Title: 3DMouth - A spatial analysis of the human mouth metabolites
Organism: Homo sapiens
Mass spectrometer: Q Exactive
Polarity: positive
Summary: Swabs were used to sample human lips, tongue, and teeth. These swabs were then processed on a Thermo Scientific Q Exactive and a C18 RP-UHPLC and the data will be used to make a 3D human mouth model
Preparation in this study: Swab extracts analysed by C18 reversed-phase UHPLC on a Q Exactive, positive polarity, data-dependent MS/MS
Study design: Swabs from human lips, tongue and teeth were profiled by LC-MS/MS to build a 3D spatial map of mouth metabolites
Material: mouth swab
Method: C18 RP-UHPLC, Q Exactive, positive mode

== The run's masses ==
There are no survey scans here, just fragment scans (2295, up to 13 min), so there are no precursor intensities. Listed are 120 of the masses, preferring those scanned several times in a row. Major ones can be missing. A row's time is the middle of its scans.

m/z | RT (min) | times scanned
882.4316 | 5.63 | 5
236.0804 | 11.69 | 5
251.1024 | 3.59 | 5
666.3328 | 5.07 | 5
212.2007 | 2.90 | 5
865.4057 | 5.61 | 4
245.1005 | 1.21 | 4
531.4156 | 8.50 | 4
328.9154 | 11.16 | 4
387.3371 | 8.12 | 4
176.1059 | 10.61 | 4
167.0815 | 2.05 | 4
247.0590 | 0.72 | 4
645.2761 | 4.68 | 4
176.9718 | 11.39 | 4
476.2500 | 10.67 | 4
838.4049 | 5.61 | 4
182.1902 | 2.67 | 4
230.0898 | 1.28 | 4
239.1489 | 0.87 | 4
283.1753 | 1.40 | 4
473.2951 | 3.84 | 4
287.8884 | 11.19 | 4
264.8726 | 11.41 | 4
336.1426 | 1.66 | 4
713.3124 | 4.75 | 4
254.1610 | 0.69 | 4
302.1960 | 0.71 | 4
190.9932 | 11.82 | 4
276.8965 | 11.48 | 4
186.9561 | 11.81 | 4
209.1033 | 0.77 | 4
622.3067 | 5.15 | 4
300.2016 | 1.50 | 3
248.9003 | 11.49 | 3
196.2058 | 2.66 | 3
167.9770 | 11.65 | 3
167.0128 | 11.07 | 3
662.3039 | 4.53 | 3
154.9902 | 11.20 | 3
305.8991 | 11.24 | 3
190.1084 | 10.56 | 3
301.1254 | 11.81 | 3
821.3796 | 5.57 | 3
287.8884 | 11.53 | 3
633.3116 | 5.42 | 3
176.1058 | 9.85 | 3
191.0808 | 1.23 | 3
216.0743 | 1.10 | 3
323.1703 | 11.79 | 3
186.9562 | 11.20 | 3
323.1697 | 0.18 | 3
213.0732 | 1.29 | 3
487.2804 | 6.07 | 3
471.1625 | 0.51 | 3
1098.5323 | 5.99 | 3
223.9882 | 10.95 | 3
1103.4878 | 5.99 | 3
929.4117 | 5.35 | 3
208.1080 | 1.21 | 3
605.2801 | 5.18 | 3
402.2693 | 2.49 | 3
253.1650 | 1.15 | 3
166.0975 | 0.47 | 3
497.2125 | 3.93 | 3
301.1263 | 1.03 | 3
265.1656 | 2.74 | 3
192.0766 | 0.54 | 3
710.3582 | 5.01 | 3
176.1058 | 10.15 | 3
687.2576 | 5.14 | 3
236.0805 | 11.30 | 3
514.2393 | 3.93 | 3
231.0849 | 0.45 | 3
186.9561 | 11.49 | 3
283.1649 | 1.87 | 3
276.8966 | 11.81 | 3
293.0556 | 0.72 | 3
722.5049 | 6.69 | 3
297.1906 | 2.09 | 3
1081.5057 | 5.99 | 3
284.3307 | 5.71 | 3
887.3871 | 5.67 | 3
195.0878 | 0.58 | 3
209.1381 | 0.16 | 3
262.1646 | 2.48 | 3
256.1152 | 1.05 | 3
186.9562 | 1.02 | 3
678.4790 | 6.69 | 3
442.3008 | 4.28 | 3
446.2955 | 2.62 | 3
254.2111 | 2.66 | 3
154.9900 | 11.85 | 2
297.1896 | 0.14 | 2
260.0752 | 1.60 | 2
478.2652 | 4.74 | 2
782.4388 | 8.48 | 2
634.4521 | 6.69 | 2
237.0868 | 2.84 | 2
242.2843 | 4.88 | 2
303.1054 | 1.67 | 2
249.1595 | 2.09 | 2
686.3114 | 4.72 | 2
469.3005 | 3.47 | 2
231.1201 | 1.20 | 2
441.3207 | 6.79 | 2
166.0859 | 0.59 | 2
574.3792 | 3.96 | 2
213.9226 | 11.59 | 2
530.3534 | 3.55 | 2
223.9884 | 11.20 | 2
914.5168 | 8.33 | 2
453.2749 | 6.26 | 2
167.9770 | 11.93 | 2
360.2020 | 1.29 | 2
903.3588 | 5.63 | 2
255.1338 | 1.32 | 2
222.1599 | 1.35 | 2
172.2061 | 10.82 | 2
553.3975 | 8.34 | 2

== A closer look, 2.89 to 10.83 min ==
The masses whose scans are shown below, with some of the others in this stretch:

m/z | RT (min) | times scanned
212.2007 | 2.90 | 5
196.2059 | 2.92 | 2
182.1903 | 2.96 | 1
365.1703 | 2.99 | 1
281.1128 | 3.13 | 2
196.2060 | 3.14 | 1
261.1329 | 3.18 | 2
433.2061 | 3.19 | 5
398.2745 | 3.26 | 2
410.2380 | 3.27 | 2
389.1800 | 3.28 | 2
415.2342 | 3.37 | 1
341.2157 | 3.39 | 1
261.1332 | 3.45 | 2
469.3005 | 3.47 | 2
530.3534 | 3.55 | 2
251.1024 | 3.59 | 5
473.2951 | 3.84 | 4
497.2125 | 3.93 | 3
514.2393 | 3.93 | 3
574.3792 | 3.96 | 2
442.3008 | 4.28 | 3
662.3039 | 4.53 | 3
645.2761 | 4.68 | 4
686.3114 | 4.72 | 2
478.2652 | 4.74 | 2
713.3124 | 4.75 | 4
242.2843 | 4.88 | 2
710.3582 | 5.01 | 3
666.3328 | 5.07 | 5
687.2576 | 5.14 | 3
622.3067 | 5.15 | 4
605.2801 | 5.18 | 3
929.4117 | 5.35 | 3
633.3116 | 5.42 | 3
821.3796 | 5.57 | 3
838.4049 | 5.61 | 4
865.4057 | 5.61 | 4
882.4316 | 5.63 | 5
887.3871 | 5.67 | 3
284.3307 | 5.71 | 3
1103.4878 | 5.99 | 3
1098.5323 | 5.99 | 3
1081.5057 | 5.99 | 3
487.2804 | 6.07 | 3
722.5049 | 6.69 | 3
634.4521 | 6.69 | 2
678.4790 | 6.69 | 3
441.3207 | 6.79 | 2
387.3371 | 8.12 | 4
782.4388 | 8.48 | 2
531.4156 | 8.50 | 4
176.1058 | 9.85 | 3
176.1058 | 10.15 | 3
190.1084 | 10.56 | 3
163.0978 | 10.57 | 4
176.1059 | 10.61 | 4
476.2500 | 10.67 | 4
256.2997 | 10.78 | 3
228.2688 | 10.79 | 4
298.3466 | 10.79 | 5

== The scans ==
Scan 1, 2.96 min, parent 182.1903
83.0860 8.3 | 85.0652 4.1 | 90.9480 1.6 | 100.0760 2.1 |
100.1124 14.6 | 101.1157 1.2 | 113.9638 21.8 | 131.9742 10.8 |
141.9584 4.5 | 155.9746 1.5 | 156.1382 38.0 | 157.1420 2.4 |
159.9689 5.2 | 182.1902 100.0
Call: Composition C12H24N+; not identified further.

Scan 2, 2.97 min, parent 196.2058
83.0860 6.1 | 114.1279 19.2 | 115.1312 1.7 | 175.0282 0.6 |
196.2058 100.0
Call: Likely N,N-Dicyclohexylmethylamine, CN(C1CCCCC1)C1CCCCC1 (C13H25N, [M+H]+). Confidence 0.88. Class: Organonitrogen compounds.
Structure candidates for C13H25N [M+H]+, most likely first: N,N-Dicyclohexylmethylamine, CN(C1CCCCC1)C1CCCCC1 88%; N-hept-6-enylcyclohexanamine, C=CCCCCCNC1CCCCC1 5%; none of these 7%

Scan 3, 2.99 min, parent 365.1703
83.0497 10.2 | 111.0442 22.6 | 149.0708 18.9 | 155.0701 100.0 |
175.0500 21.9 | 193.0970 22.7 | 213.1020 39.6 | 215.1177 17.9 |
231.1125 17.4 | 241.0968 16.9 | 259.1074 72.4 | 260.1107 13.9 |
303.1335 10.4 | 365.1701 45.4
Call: C18H25N2O6+; most likely C18H24N2O6 as [M+H]+. No structure assigned. Confidence 0.89.

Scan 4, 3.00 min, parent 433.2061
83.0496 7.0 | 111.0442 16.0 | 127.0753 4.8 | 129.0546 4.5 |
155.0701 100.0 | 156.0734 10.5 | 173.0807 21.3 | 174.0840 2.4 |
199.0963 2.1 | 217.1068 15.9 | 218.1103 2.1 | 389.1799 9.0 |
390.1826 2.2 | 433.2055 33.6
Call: Assigned product ions: 173.0807 C8H13O4+, 111.0442 C6H7O2+. [M+H]+ of C20H32O10; best candidate, uncertain: 1,4,7,14,17,20-hexaoxacyclohexacosane-8,13,21,26-tetrone, O=C1CCCCC(=O)OCCOCCOC(=O)CCCCC(=O)OCCOCCO1. Confidence 0.67. Class: Carboxylic acids and derivatives.
Structure candidates for C20H32O10 [M+H]+, most likely first: 1,4,7,14,17,20-hexaoxacyclohexacosane-8,13,21,26-tetrone, O=C1CCCCC(=O)OCCOCCOC(=O)CCCCC(=O)OCCOCCO1 67%; none of these 33%

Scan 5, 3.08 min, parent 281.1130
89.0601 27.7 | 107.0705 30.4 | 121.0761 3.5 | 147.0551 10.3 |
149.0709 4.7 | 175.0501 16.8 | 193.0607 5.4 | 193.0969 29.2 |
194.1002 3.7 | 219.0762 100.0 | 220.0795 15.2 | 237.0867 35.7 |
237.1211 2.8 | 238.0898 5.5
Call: Tentative composition C13H17N2O5+. Confidence 0.89. Class: Benzene and substituted derivatives. A better scan would help confirm this.
Structure candidates, most likely first: Cc1ccc(NC(=O)OCCO)cc1NC(=O)OCCO as [M+H-H2O]+ 27%; C=COC(=O)Nc1cc(NC(=O)OCCO)ccc1C as [M+H]+ (in silico) 3%; none of these 70%

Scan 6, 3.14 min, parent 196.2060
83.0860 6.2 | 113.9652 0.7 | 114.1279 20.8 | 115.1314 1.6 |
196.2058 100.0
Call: Likely N,N-Dicyclohexylmethylamine, CN(C1CCCCC1)C1CCCCC1 (C13H25N, [M+H]+). Confidence 0.88. Class: Organonitrogen compounds.
Structure candidates for C13H25N [M+H]+, most likely first: N,N-Dicyclohexylmethylamine, CN(C1CCCCC1)C1CCCCC1 88%; N-hept-6-enylcyclohexanamine, C=CCCCCCNC1CCCCC1 5%; none of these 7%

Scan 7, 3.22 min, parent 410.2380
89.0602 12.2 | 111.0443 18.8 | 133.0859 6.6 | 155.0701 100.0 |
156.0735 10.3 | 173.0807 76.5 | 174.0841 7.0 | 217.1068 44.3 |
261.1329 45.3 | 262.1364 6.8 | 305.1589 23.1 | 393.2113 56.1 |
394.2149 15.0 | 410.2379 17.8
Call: Losses from the precursor: NH3 to 393.2113. C18H36NO9+; most likely C18H32O9 as [M+NH4]+. No structure assigned. Confidence 0.89.
Structure candidates for C18H32O9 [M+NH4]+, most likely first: O=C1CCCCC(=O)OCCOCCOCCOCCOCCOCCO1 (in silico) 12%; none of these 88%

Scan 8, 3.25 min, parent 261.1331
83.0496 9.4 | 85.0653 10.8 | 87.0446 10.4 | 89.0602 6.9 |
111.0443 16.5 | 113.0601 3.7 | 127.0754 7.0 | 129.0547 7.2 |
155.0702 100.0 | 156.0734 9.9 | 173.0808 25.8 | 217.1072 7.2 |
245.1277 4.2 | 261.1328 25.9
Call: Reads as magnesium adduct ion (MgC12H19N3O2+). Confidence 0.65.

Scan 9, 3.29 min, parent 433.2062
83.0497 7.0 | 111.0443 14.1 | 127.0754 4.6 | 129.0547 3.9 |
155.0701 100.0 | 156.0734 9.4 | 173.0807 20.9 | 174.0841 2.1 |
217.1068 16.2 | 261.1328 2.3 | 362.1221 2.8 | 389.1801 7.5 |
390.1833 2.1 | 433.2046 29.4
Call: [M+H]+ of C20H32O10; best candidate, uncertain: 1,4,7,14,17,20-hexaoxacyclohexacosane-8,13,21,26-tetrone, O=C1CCCCC(=O)OCCOCCOC(=O)CCCCC(=O)OCCOCCO1. Confidence 0.67. Class: Carboxylic acids and derivatives.
Structure candidates for C20H32O10 [M+H]+, most likely first: 1,4,7,14,17,20-hexaoxacyclohexacosane-8,13,21,26-tetrone, O=C1CCCCC(=O)OCCOCCOC(=O)CCCCC(=O)OCCOCCO1 67%; none of these 33%

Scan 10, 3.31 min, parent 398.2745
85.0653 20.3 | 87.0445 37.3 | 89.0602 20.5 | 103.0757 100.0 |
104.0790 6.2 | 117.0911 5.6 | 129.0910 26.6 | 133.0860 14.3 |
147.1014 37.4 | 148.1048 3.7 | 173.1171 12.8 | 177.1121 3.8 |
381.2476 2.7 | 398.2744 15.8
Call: Fragment formulas: 147.1014 C7H15O3+, 129.0910 C7H13O2+, 103.0757 C5H11O2+, 89.0602 C4H9O2+, 87.0445 C4H7O2+, 85.0653 C5H9O+. [M+NH4]+ of C18H36O8; best candidate, uncertain: C=CCOCCOCCOCCOCCOCCOCCOCCOC. Confidence 0.69. Class: Organooxygen compounds.
Structure candidates for C18H36O8 [M+NH4]+, most likely first: C=CCOCCOCCOCCOCCOCCOCCOCCOC 69%; none of these 31%

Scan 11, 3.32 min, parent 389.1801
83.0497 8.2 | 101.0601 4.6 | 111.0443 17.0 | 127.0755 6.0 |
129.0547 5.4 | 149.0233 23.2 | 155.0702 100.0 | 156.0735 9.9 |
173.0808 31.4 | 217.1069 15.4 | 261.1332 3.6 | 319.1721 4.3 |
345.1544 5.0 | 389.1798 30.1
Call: Fragments: 217.1069 C10H17O5+, 173.0808 C8H13O4+, 149.0233 C8H5O3+, 111.0443 C6H7O2+. [M+H]+ of C18H28O9; best candidate, uncertain: 1,4,7,14,17-pentaoxacyclotricosane-8,13,18,23-tetrone, O=C1CCCCC(=O)OCCOC(=O)CCCCC(=O)OCCOCCO1. Confidence 0.65.
Structure candidates for C18H28O9 [M+H]+, most likely first: 1,4,7,14,17-pentaoxacyclotricosane-8,13,18,23-tetrone, O=C1CCCCC(=O)OCCOC(=O)CCCCC(=O)OCCOCCO1 65%; none of these 35%

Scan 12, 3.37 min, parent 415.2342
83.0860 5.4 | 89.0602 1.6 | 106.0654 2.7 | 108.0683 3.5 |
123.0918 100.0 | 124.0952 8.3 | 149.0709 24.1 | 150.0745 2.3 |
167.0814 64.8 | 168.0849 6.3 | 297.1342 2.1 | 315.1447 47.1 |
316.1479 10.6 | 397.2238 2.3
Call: Fragments: 315.1447 C16H19N4O3+, 167.0814 C8H11N2O2+, 123.0918 C7H11N2+. Tentative composition C22H31N4O4+. Confidence 0.78.

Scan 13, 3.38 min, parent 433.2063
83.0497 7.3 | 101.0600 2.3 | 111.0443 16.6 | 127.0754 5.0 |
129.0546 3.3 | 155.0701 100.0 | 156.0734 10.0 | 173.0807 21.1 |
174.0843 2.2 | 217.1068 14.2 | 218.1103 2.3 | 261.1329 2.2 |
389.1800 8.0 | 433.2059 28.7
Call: [M+H]+ of C20H32O10; best candidate, uncertain: 1,4,7,14,17,20-hexaoxacyclohexacosane-8,13,21,26-tetrone, O=C1CCCCC(=O)OCCOCCOC(=O)CCCCC(=O)OCCOCCO1. Confidence 0.67. Class: Carboxylic acids and derivatives.
Structure candidates for C20H32O10 [M+H]+, most likely first: 1,4,7,14,17,20-hexaoxacyclohexacosane-8,13,21,26-tetrone, O=C1CCCCC(=O)OCCOCCOC(=O)CCCCC(=O)OCCOCCO1 67%; none of these 33%

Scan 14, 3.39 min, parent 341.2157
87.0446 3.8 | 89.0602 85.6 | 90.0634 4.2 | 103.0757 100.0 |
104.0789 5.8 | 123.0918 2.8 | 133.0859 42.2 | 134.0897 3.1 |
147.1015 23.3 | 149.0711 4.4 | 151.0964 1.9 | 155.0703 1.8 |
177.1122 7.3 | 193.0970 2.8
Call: [M+H]+ of C15H32O8; a weak lead is COCCOCCOCCOCCOCCOCCOCCO or something close to it. Confidence 0.52. Class: Organooxygen compounds.
Structure candidates for C15H32O8 [M+H]+, most likely first: COCCOCCOCCOCCOCCOCCOCCO 50%; none of these 50%

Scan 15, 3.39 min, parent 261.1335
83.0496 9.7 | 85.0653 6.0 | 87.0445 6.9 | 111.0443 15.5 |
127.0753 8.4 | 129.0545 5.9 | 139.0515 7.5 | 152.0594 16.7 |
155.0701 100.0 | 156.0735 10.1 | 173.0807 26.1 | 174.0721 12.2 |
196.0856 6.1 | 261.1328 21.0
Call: Assigned ions: 173.0807 C8H13O4+, 111.0443 C6H7O2+. Tentative composition C12H21O6+. Possibly formed in the source. Confidence 0.53.

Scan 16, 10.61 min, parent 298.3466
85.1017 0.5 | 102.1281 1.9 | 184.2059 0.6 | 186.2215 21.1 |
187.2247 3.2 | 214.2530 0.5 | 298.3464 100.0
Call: Peaks explained: 186.2215 C12H28N+, 102.1281 C6H16N+. Composition C20H44N+; not identified further. Confidence 0.97. Class: Organonitrogen compounds.

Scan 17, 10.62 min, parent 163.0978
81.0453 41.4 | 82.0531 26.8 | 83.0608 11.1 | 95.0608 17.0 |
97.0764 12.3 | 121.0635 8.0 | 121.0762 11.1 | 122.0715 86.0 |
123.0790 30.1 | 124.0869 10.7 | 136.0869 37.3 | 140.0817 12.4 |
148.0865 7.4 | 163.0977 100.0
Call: Composition C8H11N4+; not identified further. Confidence 1.00.

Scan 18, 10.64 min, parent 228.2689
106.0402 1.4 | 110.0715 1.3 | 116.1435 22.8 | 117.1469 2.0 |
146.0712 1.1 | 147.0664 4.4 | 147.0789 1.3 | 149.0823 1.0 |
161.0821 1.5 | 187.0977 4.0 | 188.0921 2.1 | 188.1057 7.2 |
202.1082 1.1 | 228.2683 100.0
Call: Composition C15H34N+; not identified further. Confidence 0.96. Class: Organonitrogen compounds.

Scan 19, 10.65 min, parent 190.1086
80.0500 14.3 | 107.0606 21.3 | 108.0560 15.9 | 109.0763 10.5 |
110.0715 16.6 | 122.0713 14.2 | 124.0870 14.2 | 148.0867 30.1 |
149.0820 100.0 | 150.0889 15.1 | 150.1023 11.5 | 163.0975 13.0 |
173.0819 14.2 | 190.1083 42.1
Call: Composition C9H12N5+; not identified further. Confidence 0.97.

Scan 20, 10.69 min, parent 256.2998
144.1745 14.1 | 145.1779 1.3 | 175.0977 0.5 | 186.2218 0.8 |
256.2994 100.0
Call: Assigned product ions: 186.2218 C12H28N+, 144.1745 C9H22N+. Composition C17H38N+; not identified further. Confidence 1.00. Class: Organonitrogen compounds.

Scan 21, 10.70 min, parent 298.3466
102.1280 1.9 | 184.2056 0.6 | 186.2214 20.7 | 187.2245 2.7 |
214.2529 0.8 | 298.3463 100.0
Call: Composition C20H44N+; not identified further. Confidence 0.97. Class: Organonitrogen compounds.

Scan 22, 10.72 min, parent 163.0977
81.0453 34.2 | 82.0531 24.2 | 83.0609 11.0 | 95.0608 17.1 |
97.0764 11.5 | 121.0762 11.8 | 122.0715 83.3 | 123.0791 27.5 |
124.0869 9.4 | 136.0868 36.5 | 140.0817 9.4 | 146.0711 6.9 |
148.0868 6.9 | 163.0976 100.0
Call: Fragment formulas: 136.0868 C7H10N3+, 122.0715 C6H8N3+, 81.0453 C4H5N2+. Composition C8H11N4+; not identified further. Confidence 1.00.

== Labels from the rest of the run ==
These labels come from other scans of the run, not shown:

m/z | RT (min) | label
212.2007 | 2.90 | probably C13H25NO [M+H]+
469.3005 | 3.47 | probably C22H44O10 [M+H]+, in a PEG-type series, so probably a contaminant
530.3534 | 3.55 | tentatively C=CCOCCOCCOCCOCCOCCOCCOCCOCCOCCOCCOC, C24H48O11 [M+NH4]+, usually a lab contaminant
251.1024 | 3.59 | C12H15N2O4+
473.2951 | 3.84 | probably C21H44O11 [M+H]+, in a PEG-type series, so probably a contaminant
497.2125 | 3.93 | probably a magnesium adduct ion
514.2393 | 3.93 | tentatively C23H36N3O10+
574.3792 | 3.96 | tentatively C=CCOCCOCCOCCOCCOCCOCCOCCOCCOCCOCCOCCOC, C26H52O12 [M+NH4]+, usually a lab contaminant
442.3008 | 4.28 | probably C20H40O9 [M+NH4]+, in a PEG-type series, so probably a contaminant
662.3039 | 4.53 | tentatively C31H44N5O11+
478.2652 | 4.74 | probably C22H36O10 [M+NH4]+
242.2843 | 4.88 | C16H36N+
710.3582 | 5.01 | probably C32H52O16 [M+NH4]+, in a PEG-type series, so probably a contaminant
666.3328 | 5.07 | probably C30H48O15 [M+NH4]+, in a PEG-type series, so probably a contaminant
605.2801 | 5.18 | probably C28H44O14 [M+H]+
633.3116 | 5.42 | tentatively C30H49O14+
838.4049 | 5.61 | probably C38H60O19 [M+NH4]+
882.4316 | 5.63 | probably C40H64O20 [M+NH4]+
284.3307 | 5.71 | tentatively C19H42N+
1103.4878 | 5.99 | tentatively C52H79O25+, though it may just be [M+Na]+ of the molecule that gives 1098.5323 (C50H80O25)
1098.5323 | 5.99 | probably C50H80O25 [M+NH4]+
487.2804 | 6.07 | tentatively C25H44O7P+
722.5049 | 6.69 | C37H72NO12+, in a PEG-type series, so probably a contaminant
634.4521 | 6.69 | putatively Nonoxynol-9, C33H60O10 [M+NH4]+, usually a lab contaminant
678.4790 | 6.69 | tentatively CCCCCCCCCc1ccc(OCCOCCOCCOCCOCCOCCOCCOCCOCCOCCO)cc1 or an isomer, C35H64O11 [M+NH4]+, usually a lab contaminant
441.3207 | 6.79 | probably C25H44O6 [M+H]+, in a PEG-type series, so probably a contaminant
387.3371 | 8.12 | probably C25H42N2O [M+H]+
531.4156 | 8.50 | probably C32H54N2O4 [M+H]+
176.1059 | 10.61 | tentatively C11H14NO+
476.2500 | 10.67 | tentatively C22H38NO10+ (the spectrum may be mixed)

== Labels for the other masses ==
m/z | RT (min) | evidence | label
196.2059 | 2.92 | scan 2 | likely N,N-Dicyclohexylmethylamine, C13H25N [M+H]+, usually a lab contaminant
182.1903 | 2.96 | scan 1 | probably C12H24N+
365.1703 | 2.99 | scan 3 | probably C18H24N2O6 [M+H]+
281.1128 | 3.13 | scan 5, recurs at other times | tentatively C13H17N2O5+ (perhaps background, or a peak's tail)
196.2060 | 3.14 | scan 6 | likely N,N-Dicyclohexylmethylamine, C13H25N [M+H]+, usually a lab contaminant
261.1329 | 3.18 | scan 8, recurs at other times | probably a magnesium adduct ion (perhaps background, or a peak's tail)
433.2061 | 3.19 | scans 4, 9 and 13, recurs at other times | tentatively 1,4,7,14,17,20-hexaoxacyclohexacosane-8,13,21,26-tetrone, C20H32O10 [M+H]+, usually a lab contaminant (perhaps background, or a peak's tail)
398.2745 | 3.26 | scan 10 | tentatively C=CCOCCOCCOCCOCCOCCOCCOCCOC, C18H36O8 [M+NH4]+, usually a lab contaminant
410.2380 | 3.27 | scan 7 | probably C18H32O9 [M+NH4]+, in a PEG-type series, so probably a contaminant
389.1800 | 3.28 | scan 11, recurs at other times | tentatively 1,4,7,14,17-pentaoxacyclotricosane-8,13,18,23-tetrone, C18H28O9 [M+H]+, usually a lab contaminant (perhaps background, or a peak's tail)
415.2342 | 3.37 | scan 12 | tentatively C22H31N4O4+
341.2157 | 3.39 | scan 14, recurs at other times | tentatively COCCOCCOCCOCCOCCOCCOCCO or an isomer, C15H32O8 [M+H]+, usually a lab contaminant (perhaps background, or a peak's tail)
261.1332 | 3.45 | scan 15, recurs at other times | tentatively C12H21O6+ (perhaps background, or a peak's tail)
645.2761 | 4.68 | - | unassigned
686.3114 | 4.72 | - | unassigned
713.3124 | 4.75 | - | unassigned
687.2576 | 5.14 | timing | probably [M+K]+ of the molecule that gives 666.3328 (C30H48O15), in a PEG-type series, so probably a contaminant
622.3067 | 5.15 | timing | probably [M+NH4]+ of the molecule that gives 605.2801 (C28H44O14)
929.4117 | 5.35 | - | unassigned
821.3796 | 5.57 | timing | probably [M+H]+ of the molecule that gives 838.4049 (C38H60O19)
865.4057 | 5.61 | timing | probably [M+H]+ of the molecule that gives 882.4316 (C40H64O20)
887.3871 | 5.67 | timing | probably [M+Na]+ of the molecule that gives 882.4316 (C40H64O20)
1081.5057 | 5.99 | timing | probably [M+H]+ of the molecule that gives 1098.5323 (C50H80O25)
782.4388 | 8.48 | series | probably an ethoxylated polymer, one of a series with steps of C2H4O
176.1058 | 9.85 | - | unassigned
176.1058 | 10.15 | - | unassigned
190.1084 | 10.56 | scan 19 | C9H12N5+
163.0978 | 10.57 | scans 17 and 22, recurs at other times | C8H11N4+ (perhaps background, or a peak's tail)
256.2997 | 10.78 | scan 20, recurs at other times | C17H38N+ (perhaps background, or a peak's tail)
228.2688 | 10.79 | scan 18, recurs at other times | C15H34N+ (perhaps background, or a peak's tail)
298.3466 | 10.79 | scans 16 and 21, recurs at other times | C20H44N+ (perhaps background, or a peak's tail)

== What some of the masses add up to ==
- At 5.07 min, 2 masses probably come from one molecule, C30H48O15, in a PEG-type series, so probably a contaminant: 666.3328 [M+NH4]+ and 687.2576 [M+K]+.
- At 5.18 min, 2 masses probably come from one molecule, C28H44O14: 605.2801 [M+H]+ and 622.3067 [M+NH4]+.
- At 5.61 min, 2 masses probably come from one molecule, C38H60O19: 838.4049 [M+NH4]+ and 821.3796 [M+H]+.
- At 5.63 min, 3 masses probably come from one molecule, C40H64O20: 882.4316 [M+NH4]+, 865.4057 [M+H]+ and 887.3871 [M+Na]+.
- At 5.99 min, 2 masses probably come from one molecule, C50H80O25: 1098.5323 [M+NH4]+ and 1081.5057 [M+H]+.